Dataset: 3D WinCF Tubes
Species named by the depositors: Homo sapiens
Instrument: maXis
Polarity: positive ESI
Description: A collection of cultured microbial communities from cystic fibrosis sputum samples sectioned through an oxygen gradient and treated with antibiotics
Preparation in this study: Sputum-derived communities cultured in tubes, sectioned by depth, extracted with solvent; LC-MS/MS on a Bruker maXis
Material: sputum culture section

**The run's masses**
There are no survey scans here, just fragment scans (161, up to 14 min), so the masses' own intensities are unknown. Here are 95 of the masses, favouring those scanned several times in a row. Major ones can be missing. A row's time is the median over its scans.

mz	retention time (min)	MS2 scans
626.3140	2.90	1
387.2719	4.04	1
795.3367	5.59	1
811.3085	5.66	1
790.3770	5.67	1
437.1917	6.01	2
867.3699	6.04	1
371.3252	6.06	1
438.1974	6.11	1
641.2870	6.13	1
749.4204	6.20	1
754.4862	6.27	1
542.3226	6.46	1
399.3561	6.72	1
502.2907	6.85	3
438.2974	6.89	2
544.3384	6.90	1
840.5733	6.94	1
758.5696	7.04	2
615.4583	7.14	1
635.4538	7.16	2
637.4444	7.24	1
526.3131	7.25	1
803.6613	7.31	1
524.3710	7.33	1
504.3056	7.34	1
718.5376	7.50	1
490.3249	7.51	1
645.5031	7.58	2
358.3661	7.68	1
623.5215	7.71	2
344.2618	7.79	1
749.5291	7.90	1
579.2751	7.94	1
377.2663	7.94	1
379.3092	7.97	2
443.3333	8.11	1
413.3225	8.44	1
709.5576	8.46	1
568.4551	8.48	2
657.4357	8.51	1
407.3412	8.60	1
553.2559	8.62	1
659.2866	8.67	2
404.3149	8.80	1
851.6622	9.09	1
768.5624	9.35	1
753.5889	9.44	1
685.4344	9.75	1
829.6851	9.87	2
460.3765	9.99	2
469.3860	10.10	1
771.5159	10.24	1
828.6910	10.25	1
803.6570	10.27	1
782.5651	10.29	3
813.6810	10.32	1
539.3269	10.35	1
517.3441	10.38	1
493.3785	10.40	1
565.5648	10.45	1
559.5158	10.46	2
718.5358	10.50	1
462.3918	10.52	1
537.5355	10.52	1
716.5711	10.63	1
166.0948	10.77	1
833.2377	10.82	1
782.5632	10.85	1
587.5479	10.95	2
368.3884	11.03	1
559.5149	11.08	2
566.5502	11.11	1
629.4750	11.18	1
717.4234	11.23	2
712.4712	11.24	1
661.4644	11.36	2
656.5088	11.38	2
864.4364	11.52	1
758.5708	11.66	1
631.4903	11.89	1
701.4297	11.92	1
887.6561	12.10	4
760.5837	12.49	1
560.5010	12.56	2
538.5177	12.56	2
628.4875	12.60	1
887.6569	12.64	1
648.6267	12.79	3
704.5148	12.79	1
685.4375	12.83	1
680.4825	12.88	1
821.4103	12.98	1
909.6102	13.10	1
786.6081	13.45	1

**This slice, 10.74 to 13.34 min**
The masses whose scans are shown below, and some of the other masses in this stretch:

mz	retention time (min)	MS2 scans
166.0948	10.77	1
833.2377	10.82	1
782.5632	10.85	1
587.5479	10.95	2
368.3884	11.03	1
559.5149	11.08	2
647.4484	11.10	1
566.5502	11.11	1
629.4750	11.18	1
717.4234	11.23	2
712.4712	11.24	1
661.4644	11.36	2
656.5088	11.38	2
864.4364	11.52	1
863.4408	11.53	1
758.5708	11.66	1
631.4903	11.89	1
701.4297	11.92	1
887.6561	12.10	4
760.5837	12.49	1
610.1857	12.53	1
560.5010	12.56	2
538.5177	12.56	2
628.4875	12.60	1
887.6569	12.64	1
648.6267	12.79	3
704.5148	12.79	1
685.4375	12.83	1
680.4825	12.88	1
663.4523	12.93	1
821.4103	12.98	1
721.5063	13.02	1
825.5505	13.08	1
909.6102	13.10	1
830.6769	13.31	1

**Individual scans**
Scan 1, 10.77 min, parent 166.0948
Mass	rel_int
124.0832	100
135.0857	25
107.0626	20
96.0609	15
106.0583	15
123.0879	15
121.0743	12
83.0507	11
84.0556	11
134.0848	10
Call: Mass differences fit C2H2O to 124.0832, HNCO to 123.0879.

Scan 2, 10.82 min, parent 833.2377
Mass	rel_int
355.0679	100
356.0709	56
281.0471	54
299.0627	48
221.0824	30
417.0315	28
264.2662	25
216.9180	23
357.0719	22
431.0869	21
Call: Reads as siloxane background ion. This scan alone may not settle the call. (p = 0.92)

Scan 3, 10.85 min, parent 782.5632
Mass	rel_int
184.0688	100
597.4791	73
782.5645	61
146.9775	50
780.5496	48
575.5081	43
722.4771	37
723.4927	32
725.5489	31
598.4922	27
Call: Tentative composition C44H81NO8P+. This scan alone may not settle the call.

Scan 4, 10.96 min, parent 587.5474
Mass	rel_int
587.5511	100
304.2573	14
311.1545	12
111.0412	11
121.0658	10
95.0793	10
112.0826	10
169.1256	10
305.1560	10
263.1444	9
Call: Ion formula C36H72N2NaO2+; adduct and structure open. This ion alone may not settle the call.

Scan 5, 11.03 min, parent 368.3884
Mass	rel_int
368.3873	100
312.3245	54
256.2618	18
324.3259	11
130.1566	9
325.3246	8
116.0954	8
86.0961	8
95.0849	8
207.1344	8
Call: Tentative composition C24H50NO+.

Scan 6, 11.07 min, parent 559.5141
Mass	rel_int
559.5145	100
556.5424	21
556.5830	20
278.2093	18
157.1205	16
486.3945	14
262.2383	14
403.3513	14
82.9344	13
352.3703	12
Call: Tentative composition C34H68N2NaO2+. This ion alone may not settle the call.

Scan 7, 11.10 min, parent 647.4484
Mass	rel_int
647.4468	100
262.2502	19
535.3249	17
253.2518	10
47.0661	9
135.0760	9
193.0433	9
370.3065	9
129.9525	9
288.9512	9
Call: Tentative composition C36H64NaO8+. This ion alone may not settle the call.

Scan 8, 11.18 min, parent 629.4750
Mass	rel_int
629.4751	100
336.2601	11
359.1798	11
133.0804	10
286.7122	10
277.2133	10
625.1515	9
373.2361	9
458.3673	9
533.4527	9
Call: Tentative composition C37H66NaO6+. This ion alone may not settle the call.

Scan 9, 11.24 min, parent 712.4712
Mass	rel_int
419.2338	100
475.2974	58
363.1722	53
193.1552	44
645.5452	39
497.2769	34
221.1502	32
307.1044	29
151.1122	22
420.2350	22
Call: By mass alone: 151.1122 C10H15O+.

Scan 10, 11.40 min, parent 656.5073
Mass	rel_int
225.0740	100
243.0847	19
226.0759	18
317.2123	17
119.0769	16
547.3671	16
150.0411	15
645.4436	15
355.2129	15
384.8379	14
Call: Tentative composition C37H70NO8+. This scan alone may not settle the call.

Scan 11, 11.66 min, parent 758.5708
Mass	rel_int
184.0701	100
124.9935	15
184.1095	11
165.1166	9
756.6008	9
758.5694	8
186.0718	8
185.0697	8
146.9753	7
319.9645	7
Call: Ion formula C42H81NO8P+; adduct and structure open.

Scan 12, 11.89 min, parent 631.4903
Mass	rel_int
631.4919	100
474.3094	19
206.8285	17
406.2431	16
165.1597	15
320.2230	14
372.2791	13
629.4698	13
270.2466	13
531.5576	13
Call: Tentative composition C37H68NaO6+. This ion alone may not settle the call.

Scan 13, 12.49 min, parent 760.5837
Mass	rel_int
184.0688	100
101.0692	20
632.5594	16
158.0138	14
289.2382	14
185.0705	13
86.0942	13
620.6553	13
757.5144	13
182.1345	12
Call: Ion formula C42H83NO8P+; adduct and structure open.

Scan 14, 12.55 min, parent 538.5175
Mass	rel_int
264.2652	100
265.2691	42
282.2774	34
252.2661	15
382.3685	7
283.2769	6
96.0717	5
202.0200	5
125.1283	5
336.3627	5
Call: ceramide; Cer 18:1;O2/16:0; C34H67NO3; [M+H]+.
Assigned peaks:
252.2661 C17H34N+
282.2774 C18H36NO+
336.3627 C23H46N+
382.3685 C24H48NO2+ loss of C10H20O

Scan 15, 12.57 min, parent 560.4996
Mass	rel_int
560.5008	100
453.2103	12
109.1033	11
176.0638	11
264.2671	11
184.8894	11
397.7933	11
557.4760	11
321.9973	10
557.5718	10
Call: Elutes with scan 14, and the two masses fit one molecule, C34H67NO3, as [M+H]+ there and [M+Na]+ here. The ion is then C34H67NNaO3+.

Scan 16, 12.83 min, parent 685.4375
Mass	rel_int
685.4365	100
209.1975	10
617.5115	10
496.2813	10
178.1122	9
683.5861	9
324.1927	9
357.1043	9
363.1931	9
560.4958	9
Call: Ion formula C42H63NaO4P+; adduct and structure open. This ion alone may not settle the call.

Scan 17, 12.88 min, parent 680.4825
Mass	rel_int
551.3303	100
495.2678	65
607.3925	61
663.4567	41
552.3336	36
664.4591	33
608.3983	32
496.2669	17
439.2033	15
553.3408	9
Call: Likely Tris(2,4-di-tert-butylphenyl)phosphate, CC(C)(C)c1ccc(OP(=O)(Oc2ccc(C(C)(C)C)cc2C(C)(C)C)Oc2ccc(C(C)(C)C)cc2C(C)(C)C)c(C(C)(C)C)c1 (C42H63O4P, [M+NH4]+). (p = 0.81).
Possible structures for C42H63O4P [M+NH4]+ (probability):
Tris(2,4-di-tert-butylphenyl)phosphate, CC(C)(C)c1ccc(OP(=O)(Oc2ccc(C(C)(C)C)cc2C(C)(C)C)Oc2ccc(C(C)(C)C)cc2C(C)(C)C)c(C(C)(C)C)c1, p=0.81
not listed, p=0.19
Assigned peaks:
439.2033 C26H32O4P+
495.2678 C30H40O4P+ loss of C12H27N
551.3303 C34H48O4P+ loss of C8H19N
553.3408 C34H50O4P+ loss of C8H17N
607.3925 C38H56O4P+ loss of C4H11N
663.4567 C42H64O4P+ loss of NH3

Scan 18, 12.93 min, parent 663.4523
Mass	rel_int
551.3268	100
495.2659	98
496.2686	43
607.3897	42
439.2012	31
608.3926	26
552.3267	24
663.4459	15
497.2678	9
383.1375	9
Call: Appears at about the same time as scan 17, and the two masses fit one molecule, C42H63O4P, as [M+NH4]+ there and [M+H]+ here. C42H63O4P, seen as [M+H]+. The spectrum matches Tris(2,4-di-tert-butylphenyl)phosphate, CC(C)(C)c1ccc(OP(=O)(Oc2ccc(C(C)(C)C)cc2C(C)(C)C)Oc2ccc(C(C)(C)C)cc2C(C)(C)C)c(C(C)(C)C)c1 (MSI level 2).
Assigned peaks:
383.1375 C22H24O4P+
439.2012 C26H32O4P+
495.2659 C30H40O4P+ loss of C12H24
551.3268 C34H48O4P+ loss of C8H16
607.3897 C38H56O4P+ loss of C4H8
663.4459 C42H64O4P+ precursor

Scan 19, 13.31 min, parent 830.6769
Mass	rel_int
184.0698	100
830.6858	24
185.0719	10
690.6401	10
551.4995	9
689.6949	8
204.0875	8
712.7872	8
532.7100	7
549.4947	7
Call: Tentative composition C47H94N2O7P+. What was isolated is the M+1 isotope of that ion.

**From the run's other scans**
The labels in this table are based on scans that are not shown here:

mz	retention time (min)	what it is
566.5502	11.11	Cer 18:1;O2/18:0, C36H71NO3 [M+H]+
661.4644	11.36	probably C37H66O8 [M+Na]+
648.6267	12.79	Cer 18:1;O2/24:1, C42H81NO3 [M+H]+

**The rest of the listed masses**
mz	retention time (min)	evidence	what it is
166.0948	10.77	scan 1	unknown
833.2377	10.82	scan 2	probably a siloxane background ion
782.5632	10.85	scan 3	tentatively C44H81NO8P+
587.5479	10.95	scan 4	probably C36H72N2NaO2+
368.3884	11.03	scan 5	tentatively C24H50NO+
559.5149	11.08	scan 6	tentatively C34H68N2NaO2+
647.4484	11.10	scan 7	tentatively C36H64NaO8+
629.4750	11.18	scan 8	tentatively C37H66NaO6+
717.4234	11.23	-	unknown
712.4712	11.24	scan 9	unknown
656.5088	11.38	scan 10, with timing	probably [M+NH4]+ of the molecule that gives 661.4644 (C37H66O8)
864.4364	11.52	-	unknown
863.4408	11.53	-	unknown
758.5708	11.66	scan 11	probably C42H81NO8P+
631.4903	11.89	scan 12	tentatively C37H68NaO6+
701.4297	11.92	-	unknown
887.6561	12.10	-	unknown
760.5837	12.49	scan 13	probably C42H83NO8P+
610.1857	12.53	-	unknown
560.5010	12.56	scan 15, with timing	probably [M+Na]+ of the molecule that gives 538.5177 (Cer 18:1;O2/16:0)
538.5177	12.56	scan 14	Cer 18:1;O2/16:0, C34H67NO3 [M+H]+
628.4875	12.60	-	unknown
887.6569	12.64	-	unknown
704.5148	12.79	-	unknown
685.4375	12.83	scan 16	probably C42H63NaO4P+
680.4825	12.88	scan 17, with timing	probably [M+NH4]+ of the molecule that gives 663.4523 (putatively Tris(2,4-di-tert-butylphenyl)phosphate), usually a lab contaminant
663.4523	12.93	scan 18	putatively Tris(2,4-di-tert-butylphenyl)phosphate, C42H63O4P [M+H]+, usually a lab contaminant
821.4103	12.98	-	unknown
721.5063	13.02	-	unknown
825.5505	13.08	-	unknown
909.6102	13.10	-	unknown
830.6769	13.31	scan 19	perhaps an isotope peak of C47H94N2O7P+

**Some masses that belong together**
- At 11.36 min, 2 masses probably come from one molecule, C37H66O8: 661.4644 [M+Na]+ and 656.5088 [M+NH4]+.
- At 12.56 min, 2 masses probably come from one molecule, Cer 18:1;O2/16:0 (C34H67NO3): 538.5177 [M+H]+ and 560.5010 [M+Na]+.
- At 12.93 min, 2 masses probably come from one molecule, putatively Tris(2,4-di-tert-butylphenyl)phosphate (C42H63O4P), usually a lab contaminant: 663.4523 [M+H]+ and 680.4825 [M+NH4]+.